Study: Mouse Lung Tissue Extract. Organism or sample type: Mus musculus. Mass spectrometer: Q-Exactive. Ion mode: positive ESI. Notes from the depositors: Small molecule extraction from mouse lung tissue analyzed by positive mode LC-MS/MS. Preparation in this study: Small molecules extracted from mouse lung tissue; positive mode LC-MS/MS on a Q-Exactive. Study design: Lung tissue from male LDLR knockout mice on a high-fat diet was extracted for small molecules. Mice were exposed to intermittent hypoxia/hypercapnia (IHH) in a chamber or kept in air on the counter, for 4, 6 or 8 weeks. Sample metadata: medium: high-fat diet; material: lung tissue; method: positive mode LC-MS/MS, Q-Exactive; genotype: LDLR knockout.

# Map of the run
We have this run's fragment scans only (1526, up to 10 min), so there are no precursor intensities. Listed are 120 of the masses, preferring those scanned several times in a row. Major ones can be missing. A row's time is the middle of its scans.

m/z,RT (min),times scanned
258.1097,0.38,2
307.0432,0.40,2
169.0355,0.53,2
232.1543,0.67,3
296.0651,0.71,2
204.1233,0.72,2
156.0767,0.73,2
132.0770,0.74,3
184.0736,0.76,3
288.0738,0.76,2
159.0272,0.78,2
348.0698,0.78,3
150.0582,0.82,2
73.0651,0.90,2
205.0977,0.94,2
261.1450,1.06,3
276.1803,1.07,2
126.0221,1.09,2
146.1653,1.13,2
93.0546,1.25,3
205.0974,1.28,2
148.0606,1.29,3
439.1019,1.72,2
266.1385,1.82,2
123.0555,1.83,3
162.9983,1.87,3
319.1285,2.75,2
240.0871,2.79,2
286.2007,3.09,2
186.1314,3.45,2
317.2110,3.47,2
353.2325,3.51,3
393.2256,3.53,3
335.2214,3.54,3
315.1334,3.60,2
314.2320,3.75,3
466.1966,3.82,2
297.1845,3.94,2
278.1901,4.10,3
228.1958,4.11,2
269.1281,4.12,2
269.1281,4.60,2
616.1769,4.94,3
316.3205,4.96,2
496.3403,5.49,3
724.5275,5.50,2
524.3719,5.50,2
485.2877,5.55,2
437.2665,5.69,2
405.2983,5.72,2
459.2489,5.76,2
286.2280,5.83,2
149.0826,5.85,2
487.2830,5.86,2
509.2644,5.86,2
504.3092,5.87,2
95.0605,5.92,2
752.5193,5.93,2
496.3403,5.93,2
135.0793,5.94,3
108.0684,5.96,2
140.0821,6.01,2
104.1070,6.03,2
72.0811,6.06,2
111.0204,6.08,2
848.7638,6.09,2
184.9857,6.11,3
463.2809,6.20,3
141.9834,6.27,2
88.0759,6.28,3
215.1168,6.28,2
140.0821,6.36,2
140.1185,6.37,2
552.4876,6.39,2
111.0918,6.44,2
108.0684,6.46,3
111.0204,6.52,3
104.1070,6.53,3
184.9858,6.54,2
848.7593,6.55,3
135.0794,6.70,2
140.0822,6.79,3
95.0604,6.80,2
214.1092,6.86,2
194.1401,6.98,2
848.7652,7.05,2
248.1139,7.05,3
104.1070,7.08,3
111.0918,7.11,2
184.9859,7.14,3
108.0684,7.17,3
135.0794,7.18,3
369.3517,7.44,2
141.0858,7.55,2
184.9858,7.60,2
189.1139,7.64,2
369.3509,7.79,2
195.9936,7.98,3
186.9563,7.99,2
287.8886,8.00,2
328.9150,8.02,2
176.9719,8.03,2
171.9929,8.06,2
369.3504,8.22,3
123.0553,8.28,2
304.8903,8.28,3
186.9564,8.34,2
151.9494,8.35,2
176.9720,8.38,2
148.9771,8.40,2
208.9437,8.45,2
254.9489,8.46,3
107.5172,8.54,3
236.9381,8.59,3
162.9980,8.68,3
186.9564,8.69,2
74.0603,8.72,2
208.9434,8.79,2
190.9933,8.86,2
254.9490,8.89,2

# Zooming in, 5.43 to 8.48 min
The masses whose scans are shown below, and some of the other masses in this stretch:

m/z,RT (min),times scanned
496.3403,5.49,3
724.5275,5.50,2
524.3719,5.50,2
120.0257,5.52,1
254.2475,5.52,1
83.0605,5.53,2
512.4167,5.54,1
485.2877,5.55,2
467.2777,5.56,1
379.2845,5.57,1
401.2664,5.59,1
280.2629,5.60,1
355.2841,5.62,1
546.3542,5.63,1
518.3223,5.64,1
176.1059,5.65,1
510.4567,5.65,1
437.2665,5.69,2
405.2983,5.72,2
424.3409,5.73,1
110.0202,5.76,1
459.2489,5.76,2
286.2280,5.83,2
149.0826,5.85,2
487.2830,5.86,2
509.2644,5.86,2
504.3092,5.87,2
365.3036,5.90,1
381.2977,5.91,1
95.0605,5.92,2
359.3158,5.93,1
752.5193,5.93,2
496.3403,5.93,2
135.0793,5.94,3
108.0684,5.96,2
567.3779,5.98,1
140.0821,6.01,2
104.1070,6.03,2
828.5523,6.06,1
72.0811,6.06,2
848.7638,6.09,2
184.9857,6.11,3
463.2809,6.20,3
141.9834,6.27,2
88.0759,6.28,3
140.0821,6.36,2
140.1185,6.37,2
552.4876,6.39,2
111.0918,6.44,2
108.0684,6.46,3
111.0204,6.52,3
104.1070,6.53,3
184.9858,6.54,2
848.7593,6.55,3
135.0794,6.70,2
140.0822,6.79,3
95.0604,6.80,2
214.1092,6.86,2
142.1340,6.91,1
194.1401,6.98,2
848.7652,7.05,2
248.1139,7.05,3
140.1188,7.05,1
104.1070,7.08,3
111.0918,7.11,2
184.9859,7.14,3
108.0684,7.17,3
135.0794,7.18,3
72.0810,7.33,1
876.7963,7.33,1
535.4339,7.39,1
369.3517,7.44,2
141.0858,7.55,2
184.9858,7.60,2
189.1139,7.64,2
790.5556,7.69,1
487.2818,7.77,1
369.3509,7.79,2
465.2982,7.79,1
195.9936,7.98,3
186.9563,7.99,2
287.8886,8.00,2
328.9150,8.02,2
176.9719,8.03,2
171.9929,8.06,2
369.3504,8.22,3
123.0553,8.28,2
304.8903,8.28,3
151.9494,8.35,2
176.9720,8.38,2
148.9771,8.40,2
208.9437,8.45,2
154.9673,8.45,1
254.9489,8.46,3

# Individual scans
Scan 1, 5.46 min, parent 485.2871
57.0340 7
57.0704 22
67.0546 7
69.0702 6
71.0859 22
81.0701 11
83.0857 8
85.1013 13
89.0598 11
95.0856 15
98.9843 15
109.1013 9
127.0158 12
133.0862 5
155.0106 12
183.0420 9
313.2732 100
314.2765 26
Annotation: Tentatively the lipid LPG 16:0 (C22H45O9P, [M+H]+).
Assigned peaks:
- 57.0340 C3H5O+
- 57.0704 C4H9+
- 67.0546 C5H7+
- 69.0702 C5H9+
- 71.0859 C5H11+
- 81.0701 C6H9+
- 83.0857 C6H11+
- 85.1013 C6H13+
- 89.0598 C4H9O2+
- 95.0856 C7H11+
- 98.9843 H4O4P+
- 109.1013 C8H13+
- 127.0158 C2H8O4P+
- 133.0862 C6H13O3+
- 155.0106 C3H8O5P+
- 183.0420 C5H12O5P+
- 313.2732 C19H37O3+

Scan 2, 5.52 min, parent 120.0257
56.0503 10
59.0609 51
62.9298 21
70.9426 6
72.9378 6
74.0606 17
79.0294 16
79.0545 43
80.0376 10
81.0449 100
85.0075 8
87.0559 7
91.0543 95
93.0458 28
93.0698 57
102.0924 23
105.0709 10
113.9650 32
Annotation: Unknown.

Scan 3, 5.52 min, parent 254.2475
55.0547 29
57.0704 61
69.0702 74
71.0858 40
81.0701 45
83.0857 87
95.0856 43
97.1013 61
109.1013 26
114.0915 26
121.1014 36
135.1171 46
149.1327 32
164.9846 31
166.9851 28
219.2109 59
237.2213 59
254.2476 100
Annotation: Ion C16H32NO+, likely [M+H]+ of C16H31NO; structure open.
Assigned peaks:
- 55.0547 C4H7+
- 57.0704 C4H9+
- 69.0702 C5H9+
- 71.0858 C5H11+
- 81.0701 C6H9+
- 83.0857 C6H11+
- 95.0856 C7H11+
- 97.1013 C7H13+
- 109.1013 C8H13+
- 114.0915 C6H12NO+
- 121.1014 C9H13+
- 135.1171 C10H15+
- 219.2109 C16H27+
- 237.2213 C16H29O+
- 254.2476 C16H32NO+ precursor

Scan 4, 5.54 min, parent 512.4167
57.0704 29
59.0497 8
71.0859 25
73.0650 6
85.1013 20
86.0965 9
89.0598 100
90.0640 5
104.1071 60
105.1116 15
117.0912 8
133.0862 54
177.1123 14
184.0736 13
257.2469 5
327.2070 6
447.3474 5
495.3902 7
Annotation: Tentative composition C26H58NO8+. Likely class: Organooxygen compounds. This scan alone may not settle the call.
Assigned peaks:
- 57.0704 C4H9+
- 59.0497 C3H7O+
- 71.0859 C5H11+
- 73.0650 C4H9O+
- 85.1013 C6H13+
- 89.0598 C4H9O2+
- 117.0912 C6H13O2+
- 133.0862 C6H13O3+
- 177.1123 C8H17O4+
- 257.2469 C16H33O2+
- 495.3902 C26H55O8+

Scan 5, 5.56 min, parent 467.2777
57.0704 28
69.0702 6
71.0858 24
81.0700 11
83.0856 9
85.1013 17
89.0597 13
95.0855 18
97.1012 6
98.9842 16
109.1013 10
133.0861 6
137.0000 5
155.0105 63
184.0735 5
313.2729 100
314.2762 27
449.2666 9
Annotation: Comes out with scan 1, and the two masses fit one molecule, C22H45O9P, as [M+H]+ there and [M+H-H2O]+ here. That would make the ion C22H44O8P+.
Assigned peaks:
- 57.0704 C4H9+
- 69.0702 C5H9+
- 71.0858 C5H11+
- 81.0700 C6H9+
- 83.0856 C6H11+
- 85.1013 C6H13+
- 89.0597 C4H9O2+
- 95.0855 C7H11+
- 97.1012 C7H13+
- 98.9842 H4O4P+
- 109.1013 C8H13+
- 133.0861 C6H13O3+
- 137.0000 C3H6O4P+
- 155.0105 C3H8O5P+
- 313.2729 C19H37O3+
- 449.2666 C22H42O7P+

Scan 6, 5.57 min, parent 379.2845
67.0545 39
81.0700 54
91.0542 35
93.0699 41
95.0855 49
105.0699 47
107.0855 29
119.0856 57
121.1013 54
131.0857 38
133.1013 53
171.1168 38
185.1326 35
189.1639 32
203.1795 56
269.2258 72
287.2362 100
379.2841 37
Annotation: Ion C23H39O4+, likely [M+H]+ of C23H38O4; structure open.
Assigned peaks:
- 67.0545 C5H7+
- 81.0700 C6H9+
- 91.0542 C7H7+
- 93.0699 C7H9+
- 95.0855 C7H11+
- 105.0699 C8H9+
- 107.0855 C8H11+
- 119.0856 C9H11+
- 121.1013 C9H13+
- 131.0857 C10H11+
- 133.1013 C10H13+
- 171.1168 C13H15+
- 185.1326 C14H17+
- 189.1639 C14H21+
- 203.1795 C15H23+
- 269.2258 C20H29+
- 287.2362 C20H31O+
- 379.2841 C23H39O4+ precursor

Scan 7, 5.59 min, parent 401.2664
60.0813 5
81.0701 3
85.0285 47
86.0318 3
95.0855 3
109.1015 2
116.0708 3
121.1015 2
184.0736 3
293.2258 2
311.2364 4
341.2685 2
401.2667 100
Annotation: Elutes with scan 6, and the two masses fit one molecule, C23H38O4, as [M+H]+ there and [M+Na]+ here. The ion is then C23H38NaO4+.
Assigned peaks:
- 81.0701 C6H9+
- 85.0285 C4H5O2+
- 95.0855 C7H11+
- 109.1015 C8H13+
- 121.1015 C9H13+
- 401.2667 C23H38NaO4+ precursor

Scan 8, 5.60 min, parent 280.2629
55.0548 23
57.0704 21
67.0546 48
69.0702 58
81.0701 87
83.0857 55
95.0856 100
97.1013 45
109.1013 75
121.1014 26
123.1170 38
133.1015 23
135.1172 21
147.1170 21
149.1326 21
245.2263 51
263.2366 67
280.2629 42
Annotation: Tentatively the lipid FA 18:2 amide (C18H33NO, [M+H]+).
Assigned peaks:
- 55.0548 C4H7+
- 57.0704 C4H9+
- 67.0546 C5H7+
- 69.0702 C5H9+
- 81.0701 C6H9+
- 83.0857 C6H11+
- 95.0856 C7H11+
- 97.1013 C7H13+
- 109.1013 C8H13+
- 121.1014 C9H13+
- 123.1170 C9H15+
- 133.1015 C10H13+
- 135.1172 C10H15+
- 147.1170 C11H15+
- 149.1326 C11H17+
- 245.2263 C18H29+
- 263.2366 C18H31O+
- 280.2629 C18H34NO+ precursor

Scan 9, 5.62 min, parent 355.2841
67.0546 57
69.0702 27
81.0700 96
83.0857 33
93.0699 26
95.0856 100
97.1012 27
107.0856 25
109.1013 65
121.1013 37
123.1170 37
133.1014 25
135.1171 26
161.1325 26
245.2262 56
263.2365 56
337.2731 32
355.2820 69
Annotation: Ion C21H39O4+, likely [M+H]+ of C21H38O4; structure open.
Assigned peaks:
- 67.0546 C5H7+
- 69.0702 C5H9+
- 81.0700 C6H9+
- 83.0857 C6H11+
- 93.0699 C7H9+
- 95.0856 C7H11+
- 97.1012 C7H13+
- 107.0856 C8H11+
- 109.1013 C8H13+
- 121.1013 C9H13+
- 123.1170 C9H15+
- 133.1014 C10H13+
- 135.1171 C10H15+
- 161.1325 C12H17+
- 245.2262 C18H29+
- 263.2365 C18H31O+
- 337.2731 C21H37O3+
- 355.2820 C21H39O4+ precursor

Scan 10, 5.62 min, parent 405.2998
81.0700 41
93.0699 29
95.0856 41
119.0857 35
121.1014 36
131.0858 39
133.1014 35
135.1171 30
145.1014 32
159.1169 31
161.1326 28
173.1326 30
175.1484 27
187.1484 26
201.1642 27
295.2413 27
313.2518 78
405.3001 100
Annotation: Ion C25H41O4+, likely [M+H]+ of C25H40O4; structure open.
Assigned peaks:
- 81.0700 C6H9+
- 93.0699 C7H9+
- 95.0856 C7H11+
- 119.0857 C9H11+
- 121.1014 C9H13+
- 131.0858 C10H11+
- 133.1014 C10H13+
- 135.1171 C10H15+
- 145.1014 C11H13+
- 159.1169 C12H15+
- 161.1326 C12H17+
- 173.1326 C13H17+
- 175.1484 C13H19+
- 187.1484 C14H19+
- 201.1642 C15H21+
- 295.2413 C22H31+
- 313.2518 C22H33O+
- 405.3001 C25H41O4+ precursor

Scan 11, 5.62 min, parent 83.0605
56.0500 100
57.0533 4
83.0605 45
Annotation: Ion C4H7N2+, likely [M+H]+ of C4H6N2; structure open.
Assigned peaks:
- 56.0500 C3H6N+
- 83.0605 C4H7N2+ precursor
Candidates for C4H6N2 [M+H]+, with the chance of each:
- Fomepizole, Cc1cn[nH]c1 0.39
- 4-methylimidazole, Cc1cnc[nH]1 0.09
- other 0.52

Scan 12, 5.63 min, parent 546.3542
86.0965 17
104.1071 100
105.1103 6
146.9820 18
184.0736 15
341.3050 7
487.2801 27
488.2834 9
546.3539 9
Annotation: Ion C26H54NNaO7P+, likely [M+Na]+ of C26H54NO7P; structure open.
Assigned peaks:
- 86.0965 C5H12N+
- 104.1071 C5H14NO+
- 146.9820 C2H5NaO4P+
- 341.3050 C21H41O3+
- 487.2801 C23H45NaO7P+
- 546.3539 C26H54NNaO7P+ precursor

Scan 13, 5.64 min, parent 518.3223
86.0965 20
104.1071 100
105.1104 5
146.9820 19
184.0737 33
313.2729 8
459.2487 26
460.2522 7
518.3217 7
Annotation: C24H50NO7P, seen as [M+Na]+: LPC 16:0.
Assigned peaks:
- 86.0965 C5H12N+
- 104.1071 C5H14NO+
- 146.9820 C2H5NaO4P+
- 313.2729 C19H37O3+
- 459.2487 C21H41NaO7P+
- 518.3217 C24H50NNaO7P+ precursor

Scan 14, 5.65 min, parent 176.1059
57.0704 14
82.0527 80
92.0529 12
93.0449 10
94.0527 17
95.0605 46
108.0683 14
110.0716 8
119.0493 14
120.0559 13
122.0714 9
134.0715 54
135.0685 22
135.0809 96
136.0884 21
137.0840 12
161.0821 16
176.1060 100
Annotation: Tentative composition C11H14NO+. This ion alone may not settle the call.

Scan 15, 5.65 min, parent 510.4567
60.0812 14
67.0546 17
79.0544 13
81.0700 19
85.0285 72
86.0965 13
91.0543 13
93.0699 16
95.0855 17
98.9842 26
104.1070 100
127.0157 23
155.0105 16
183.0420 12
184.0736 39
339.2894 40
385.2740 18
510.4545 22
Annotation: By mass alone: 104.1070 C5H14NO+, 95.0855 C7H11+, 93.0699 C7H9+, 91.0543 C7H7+, 86.0965 C5H12N+, 85.0285 C4H5O2+, 81.0700 C6H9+, 79.0544 C6H7+, 67.0546 C5H7+, 60.0812 C3H10N+.

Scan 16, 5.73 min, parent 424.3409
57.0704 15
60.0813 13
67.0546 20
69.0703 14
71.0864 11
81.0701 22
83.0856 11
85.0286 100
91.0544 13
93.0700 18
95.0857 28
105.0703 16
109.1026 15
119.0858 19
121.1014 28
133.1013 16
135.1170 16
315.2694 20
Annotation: Tentative composition C25H46NO4+.
Assigned peaks:
- 57.0704 C4H9+
- 60.0813 C3H10N+
- 67.0546 C5H7+
- 69.0703 C5H9+
- 71.0864 C5H11+
- 81.0701 C6H9+
- 83.0856 C6H11+
- 85.0286 C4H5O2+
- 91.0544 C7H7+
- 93.0700 C7H9+
- 95.0857 C7H11+
- 105.0703 C8H9+
- 119.0858 C9H11+
- 121.1014 C9H13+
- 133.1013 C10H13+
- 135.1170 C10H15+
- 315.2694 C22H35O+

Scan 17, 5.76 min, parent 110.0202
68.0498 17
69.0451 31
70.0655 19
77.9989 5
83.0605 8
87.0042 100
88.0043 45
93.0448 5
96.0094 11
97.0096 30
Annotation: Unassigned.

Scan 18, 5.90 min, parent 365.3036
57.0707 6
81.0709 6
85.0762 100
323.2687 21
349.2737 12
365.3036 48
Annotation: By mass alone: 85.0762 C4H9N2+, 81.0709 C6H9+, 57.0707 C4H9+.

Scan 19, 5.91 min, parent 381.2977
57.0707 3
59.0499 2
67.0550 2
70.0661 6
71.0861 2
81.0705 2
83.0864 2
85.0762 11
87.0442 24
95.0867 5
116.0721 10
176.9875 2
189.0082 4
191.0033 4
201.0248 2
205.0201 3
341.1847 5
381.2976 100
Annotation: By mass alone: 95.0867 C7H11+, 87.0442 C4H7O2+, 85.0762 C4H9N2+, 83.0864 C6H11+, 81.0705 C6H9+, 71.0861 C5H11+, 70.0661 C4H8N+, 67.0550 C5H7+, 59.0499 C3H7O+, 57.0707 C4H9+.

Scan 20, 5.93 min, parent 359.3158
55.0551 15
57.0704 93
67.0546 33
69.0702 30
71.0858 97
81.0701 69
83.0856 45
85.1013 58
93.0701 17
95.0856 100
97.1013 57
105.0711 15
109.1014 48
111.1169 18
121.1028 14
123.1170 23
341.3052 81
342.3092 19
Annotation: Lipid MG 18:0 (C21H42O4, [M+H]+), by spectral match.
Assigned peaks:
- 55.0551 C4H7+
- 57.0704 C4H9+
- 67.0546 C5H7+
- 69.0702 C5H9+
- 71.0858 C5H11+
- 81.0701 C6H9+
- 83.0856 C6H11+
- 85.1013 C6H13+
- 95.0856 C7H11+
- 97.1013 C7H13+
- 109.1014 C8H13+
- 111.1169 C8H15+
- 123.1170 C9H15+
- 341.3052 C21H41O3+

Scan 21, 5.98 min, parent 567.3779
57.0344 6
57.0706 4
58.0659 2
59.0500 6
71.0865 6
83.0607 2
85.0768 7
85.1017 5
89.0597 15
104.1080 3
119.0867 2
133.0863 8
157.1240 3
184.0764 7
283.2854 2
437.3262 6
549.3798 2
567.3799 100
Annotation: By mass alone: 119.0867 C9H11+, 104.1080 C5H14NO+, 89.0597 C4H9O2+, 85.1017 C6H13+, 85.0768 C4H9N2+, 83.0607 C4H7N2+, 71.0865 C5H11+, 59.0500 C3H7O+, 58.0659 C3H8N+, 57.0706 C4H9+, 57.0344 C3H5O+.

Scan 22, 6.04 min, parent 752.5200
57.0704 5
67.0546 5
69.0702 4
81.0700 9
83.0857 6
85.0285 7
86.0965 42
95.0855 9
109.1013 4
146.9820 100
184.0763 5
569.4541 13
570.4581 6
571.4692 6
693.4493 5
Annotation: Likely the lipid PC 32:2 (C40H76NO8P, [M+Na]+).
Assigned peaks:
- 57.0704 C4H9+
- 67.0546 C5H7+
- 69.0702 C5H9+
- 81.0700 C6H9+
- 83.0857 C6H11+
- 85.0285 C4H5O2+
- 86.0965 C5H12N+
- 95.0855 C7H11+
- 109.1013 C8H13+
- 146.9820 C2H5NaO4P+
- 184.0763 C12H10NO+
- 693.4493 C37H67NaO8P+

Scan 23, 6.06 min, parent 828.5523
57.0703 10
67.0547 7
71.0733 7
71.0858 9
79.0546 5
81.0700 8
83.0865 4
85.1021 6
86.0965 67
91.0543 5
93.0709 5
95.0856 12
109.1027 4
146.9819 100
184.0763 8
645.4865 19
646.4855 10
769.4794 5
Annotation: Ion C46H80NNaO8P+, likely [M+Na]+ of C46H80NO8P; structure open.
Assigned peaks:
- 57.0703 C4H9+
- 67.0547 C5H7+
- 71.0858 C5H11+
- 79.0546 C6H7+
- 81.0700 C6H9+
- 83.0865 C6H11+
- 85.1021 C6H13+
- 86.0965 C5H12N+
- 91.0543 C7H7+
- 93.0709 C7H9+
- 95.0856 C7H11+
- 146.9819 C2H5NaO4P+
- 184.0763 C12H10NO+
- 769.4794 C43H71NaO8P+

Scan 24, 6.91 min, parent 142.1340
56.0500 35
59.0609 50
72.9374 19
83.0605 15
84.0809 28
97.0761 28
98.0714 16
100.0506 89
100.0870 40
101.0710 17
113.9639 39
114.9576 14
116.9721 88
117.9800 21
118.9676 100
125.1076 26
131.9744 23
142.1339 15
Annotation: Tentative composition C7H16N3+. This spectrum alone may not be enough to confirm it. Some main peaks are unassigned, so the spectrum may be mixed.

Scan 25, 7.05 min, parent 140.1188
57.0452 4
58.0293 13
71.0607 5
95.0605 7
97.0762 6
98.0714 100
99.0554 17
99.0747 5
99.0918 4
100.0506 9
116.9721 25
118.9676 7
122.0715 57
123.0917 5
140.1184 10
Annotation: Ion C7H14N3+, likely [M+H]+ of C7H13N3; structure open.

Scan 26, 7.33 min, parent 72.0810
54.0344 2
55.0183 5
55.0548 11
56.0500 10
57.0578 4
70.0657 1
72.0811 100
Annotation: Ion C4H10N+, likely [M+H]+ of C4H9N; structure open.
Assigned peaks:
- 55.0548 C4H7+
- 56.0500 C3H6N+
- 72.0811 C4H10N+ precursor
Candidates for C4H9N [M+H]+, with the chance of each:
- Pyrrolidine, C1CCNC1 0.43
- 3-Buten-1-amine, C=CCCN 0.08
- cyclopropyl(methanidyl)azanium, [CH2-][NH2+]C1CC1 0.03
- other 0.46

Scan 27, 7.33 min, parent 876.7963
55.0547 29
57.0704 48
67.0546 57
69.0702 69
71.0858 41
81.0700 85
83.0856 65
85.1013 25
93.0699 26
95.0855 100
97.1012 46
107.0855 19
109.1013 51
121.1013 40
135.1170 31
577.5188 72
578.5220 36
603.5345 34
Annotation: Ion C55H106NO6+, likely [M+NH4]+ of C55H102O6; structure open. This scan alone may not settle the call.
Assigned peaks:
- 55.0547 C4H7+
- 57.0704 C4H9+
- 67.0546 C5H7+
- 69.0702 C5H9+
- 71.0858 C5H11+
- 81.0700 C6H9+
- 83.0856 C6H11+
- 85.1013 C6H13+
- 93.0699 C7H9+
- 95.0855 C7H11+
- 97.1012 C7H13+
- 107.0855 C8H11+
- 109.1013 C8H13+
- 121.1013 C9H13+
- 135.1170 C10H15+
- 577.5188 C37H69O4+
- 603.5345 C39H71O4+

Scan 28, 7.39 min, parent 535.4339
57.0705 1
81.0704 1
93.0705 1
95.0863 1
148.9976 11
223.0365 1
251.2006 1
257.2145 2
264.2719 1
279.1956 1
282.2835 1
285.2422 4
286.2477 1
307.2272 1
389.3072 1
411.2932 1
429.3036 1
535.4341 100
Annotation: By mass alone: 95.0863 C7H11+, 93.0705 C7H9+, 81.0704 C6H9+, 57.0705 C4H9+.

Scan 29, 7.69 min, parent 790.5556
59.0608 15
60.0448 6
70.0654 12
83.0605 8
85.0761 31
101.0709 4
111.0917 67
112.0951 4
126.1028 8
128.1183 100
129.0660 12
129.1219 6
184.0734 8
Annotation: By mass alone: 111.0917 C6H11N2+, 85.0761 C4H9N2+, 83.0605 C4H7N2+, 70.0654 C4H8N+, 60.0448 C2H6NO+, 59.0608 C2H7N2+.

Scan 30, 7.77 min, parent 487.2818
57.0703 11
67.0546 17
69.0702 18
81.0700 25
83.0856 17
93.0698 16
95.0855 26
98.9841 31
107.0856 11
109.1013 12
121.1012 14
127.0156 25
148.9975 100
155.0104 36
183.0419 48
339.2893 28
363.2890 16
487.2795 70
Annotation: [M+Na]+ of C23H45O7P; a weak lead is CCCCCCCCC=CCCCCCCCC(=O)OCC(O)COP(=O)(O)OCC or something close to it. This scan alone may not settle the call.
Assigned peaks:
- 57.0703 C4H9+
- 67.0546 C5H7+
- 69.0702 C5H9+
- 81.0700 C6H9+
- 83.0856 C6H11+
- 93.0698 C7H9+
- 95.0855 C7H11+
- 107.0856 C8H11+
- 109.1013 C8H13+
- 121.1012 C9H13+
- 148.9975 C2H7NaO4P+
- 363.2890 C21H40NaO3+
- 487.2795 C23H45NaO7P+ precursor
Candidates for C23H45O7P [M+Na]+, with the chance of each:
- CCCCCCCCC=CCCCCCCCC(=O)OCC(O)COP(=O)(O)OCC 0.35
- CCCCCCCCC=CCCCCCCCC(=O)OCC(O)COP(=O)(OC)OC 0.10
- CCCCCCCCC=CCCCCCCCC(=O)OC(CO)COP(=O)(O)OCC (in silico) 0.03
- other 0.52

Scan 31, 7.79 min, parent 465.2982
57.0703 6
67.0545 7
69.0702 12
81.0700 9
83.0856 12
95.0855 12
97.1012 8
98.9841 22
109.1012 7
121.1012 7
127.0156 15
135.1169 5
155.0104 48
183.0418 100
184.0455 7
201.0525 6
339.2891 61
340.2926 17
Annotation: Appears at about the same time as scan 30, and together they fit one molecule, C23H45O7P, as [M+Na]+ there and [M+H]+ here. [M+H]+ of C23H45O7P; a weak lead is CCCCCCCCC=CCCCCCCCC(=O)OCC(O)COP(=O)(O)OCC or something close to it.
Assigned peaks:
- 57.0703 C4H9+
- 67.0545 C5H7+
- 69.0702 C5H9+
- 81.0700 C6H9+
- 83.0856 C6H11+
- 95.0855 C7H11+
- 97.1012 C7H13+
- 98.9841 H4O4P+
- 109.1012 C8H13+
- 121.1012 C9H13+
- 127.0156 C2H8O4P+
- 135.1169 C10H15+
- 155.0104 C3H8O5P+
- 183.0418 C5H12O5P+
- 201.0525 C5H14O6P+
- 339.2891 C21H39O3+
Candidates for C23H45O7P [M+H]+, with the chance of each:
- CCCCCCCCC=CCCCCCCCC(=O)OCC(O)COP(=O)(O)OCC 0.32
- CCCCCCCCC=CCCCCCCCC(=O)OCC(O)COP(=O)(OC)OC 0.10
- other 0.58

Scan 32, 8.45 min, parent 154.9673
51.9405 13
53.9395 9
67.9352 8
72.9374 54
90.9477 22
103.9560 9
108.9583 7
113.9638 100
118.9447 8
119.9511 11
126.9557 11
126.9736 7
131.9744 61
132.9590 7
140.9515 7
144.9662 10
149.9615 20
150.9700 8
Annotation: Reads as inorganic or metal-containing ion.

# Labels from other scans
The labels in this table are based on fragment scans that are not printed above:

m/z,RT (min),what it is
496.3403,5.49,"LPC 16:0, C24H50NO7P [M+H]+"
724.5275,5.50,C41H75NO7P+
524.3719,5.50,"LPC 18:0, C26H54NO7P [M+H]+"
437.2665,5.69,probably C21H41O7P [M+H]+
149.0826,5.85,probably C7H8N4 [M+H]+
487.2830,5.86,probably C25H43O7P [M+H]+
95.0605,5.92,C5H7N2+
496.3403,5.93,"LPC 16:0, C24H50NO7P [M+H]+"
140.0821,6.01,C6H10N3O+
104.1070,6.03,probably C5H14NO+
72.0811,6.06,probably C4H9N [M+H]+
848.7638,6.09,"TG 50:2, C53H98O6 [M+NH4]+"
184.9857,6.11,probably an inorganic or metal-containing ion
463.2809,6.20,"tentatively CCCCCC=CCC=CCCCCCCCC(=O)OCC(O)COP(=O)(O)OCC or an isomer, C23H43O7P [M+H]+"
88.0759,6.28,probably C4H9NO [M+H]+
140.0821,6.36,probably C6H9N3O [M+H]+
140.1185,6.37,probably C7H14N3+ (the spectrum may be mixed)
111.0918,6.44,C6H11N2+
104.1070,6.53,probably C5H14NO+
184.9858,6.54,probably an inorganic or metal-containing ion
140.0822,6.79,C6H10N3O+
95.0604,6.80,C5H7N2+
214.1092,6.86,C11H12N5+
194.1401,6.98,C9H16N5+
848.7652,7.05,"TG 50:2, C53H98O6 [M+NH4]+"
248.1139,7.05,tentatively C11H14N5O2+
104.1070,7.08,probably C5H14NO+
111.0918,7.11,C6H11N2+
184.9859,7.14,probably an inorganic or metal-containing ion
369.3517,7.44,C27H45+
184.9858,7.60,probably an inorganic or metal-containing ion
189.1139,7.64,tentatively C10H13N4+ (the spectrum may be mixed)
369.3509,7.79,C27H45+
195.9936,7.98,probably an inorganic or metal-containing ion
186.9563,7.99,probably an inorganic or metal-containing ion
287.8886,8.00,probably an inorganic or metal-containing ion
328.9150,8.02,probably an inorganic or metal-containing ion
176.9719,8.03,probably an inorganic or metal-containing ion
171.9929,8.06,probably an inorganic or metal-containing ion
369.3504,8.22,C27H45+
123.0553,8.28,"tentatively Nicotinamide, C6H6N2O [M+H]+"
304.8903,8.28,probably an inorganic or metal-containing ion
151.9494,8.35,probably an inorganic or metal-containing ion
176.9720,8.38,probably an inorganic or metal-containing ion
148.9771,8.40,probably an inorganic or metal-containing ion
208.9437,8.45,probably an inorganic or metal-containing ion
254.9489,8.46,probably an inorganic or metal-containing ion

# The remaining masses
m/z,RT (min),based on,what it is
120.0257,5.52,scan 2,unlabelled
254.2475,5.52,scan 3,probably C16H31NO [M+H]+
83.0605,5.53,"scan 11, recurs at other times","probably C4H6N2 [M+H]+ (perhaps background, or a peak's tail)"
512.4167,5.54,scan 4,tentatively C26H58NO8+
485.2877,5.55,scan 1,"tentatively LPG 16:0, C22H45O9P [M+H]+"
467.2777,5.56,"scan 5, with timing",probably [M+H-H2O]+ of the molecule that gives 485.2877 (tentatively LPG 16:0)
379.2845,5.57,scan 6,probably C23H38O4 [M+H]+
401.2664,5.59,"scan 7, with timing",probably [M+Na]+ of the molecule that gives 379.2845 (C23H38O4)
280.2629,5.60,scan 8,"tentatively FA 18:2 amide, C18H33NO [M+H]+"
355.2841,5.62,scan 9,probably C21H38O4 [M+H]+
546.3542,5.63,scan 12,probably C26H54NO7P [M+Na]+
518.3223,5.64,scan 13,"putatively LPC 16:0, C24H50NO7P [M+Na]+"
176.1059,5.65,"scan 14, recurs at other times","tentatively C11H14NO+ (perhaps background, or a peak's tail)"
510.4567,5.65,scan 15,unlabelled
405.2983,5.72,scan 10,probably C25H40O4 [M+H]+
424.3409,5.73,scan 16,tentatively C25H46NO4+
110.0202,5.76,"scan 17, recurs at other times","unlabelled (perhaps background, or a peak's tail)"
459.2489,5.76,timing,probably [M+Na]+ of the molecule that gives 437.2665 (C21H41O7P)
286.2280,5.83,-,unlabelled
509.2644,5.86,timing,probably [M+Na]+ of the molecule that gives 487.2830 (C25H43O7P)
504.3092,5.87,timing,probably [M+NH4]+ of the molecule that gives 487.2830 (C25H43O7P)
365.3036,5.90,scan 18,unlabelled
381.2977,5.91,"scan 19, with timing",probably [M+Na]+ of the molecule that gives 359.3158 (putatively MG 18:0)
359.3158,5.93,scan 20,"putatively MG 18:0, C21H42O4 [M+H]+"
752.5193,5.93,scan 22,"likely PC 32:2, C40H76NO8P [M+Na]+"
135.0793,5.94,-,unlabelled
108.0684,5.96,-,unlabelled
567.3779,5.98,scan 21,unlabelled
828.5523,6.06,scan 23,probably C46H80NO8P [M+Na]+
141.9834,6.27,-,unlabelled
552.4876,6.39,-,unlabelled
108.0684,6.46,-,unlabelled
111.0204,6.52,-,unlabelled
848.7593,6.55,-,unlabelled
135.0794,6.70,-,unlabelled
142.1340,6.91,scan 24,tentatively C7H16N3+ (the spectrum may be mixed)
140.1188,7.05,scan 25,probably C7H13N3 [M+H]+
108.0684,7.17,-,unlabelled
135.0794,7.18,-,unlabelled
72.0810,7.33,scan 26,probably C4H9N [M+H]+
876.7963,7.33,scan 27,probably C55H102O6 [M+NH4]+
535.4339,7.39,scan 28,unlabelled
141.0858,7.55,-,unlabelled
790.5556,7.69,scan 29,unlabelled
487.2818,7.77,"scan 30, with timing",probably [M+Na]+ of the molecule that gives 465.2982 (tentatively CCCCCCCCC=CCCCCCCCC(=O)OCC(O)COP(=O)(O)OCC or an isomer)
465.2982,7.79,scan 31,"tentatively CCCCCCCCC=CCCCCCCCC(=O)OCC(O)COP(=O)(O)OCC or an isomer, C23H45O7P [M+H]+"
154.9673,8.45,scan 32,probably an inorganic or metal-containing ion

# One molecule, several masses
- At 5.55 min, 2 masses probably come from one molecule, tentatively LPG 16:0 (C22H45O9P): 485.2877 [M+H]+ and 467.2777 [M+H-H2O]+.
- At 5.57 min, 2 masses probably come from one molecule, C23H38O4: 379.2845 [M+H]+ and 401.2664 [M+Na]+.
- At 5.69 min, 2 masses probably come from one molecule, C21H41O7P: 437.2665 [M+H]+ and 459.2489 [M+Na]+.
- At 5.86 min, 3 masses probably come from one molecule, C25H43O7P: 487.2830 [M+H]+, 509.2644 [M+Na]+ and 504.3092 [M+NH4]+.
- At 5.93 min, 2 masses probably come from one molecule, putatively MG 18:0 (C21H42O4): 359.3158 [M+H]+ and 381.2977 [M+Na]+.
- At 7.79 min, 2 masses probably come from one molecule, tentatively CCCCCCCCC=CCCCCCCCC(=O)OCC(O)COP(=O)(O)OCC or an isomer (C23H45O7P): 465.2982 [M+H]+ and 487.2818 [M+Na]+.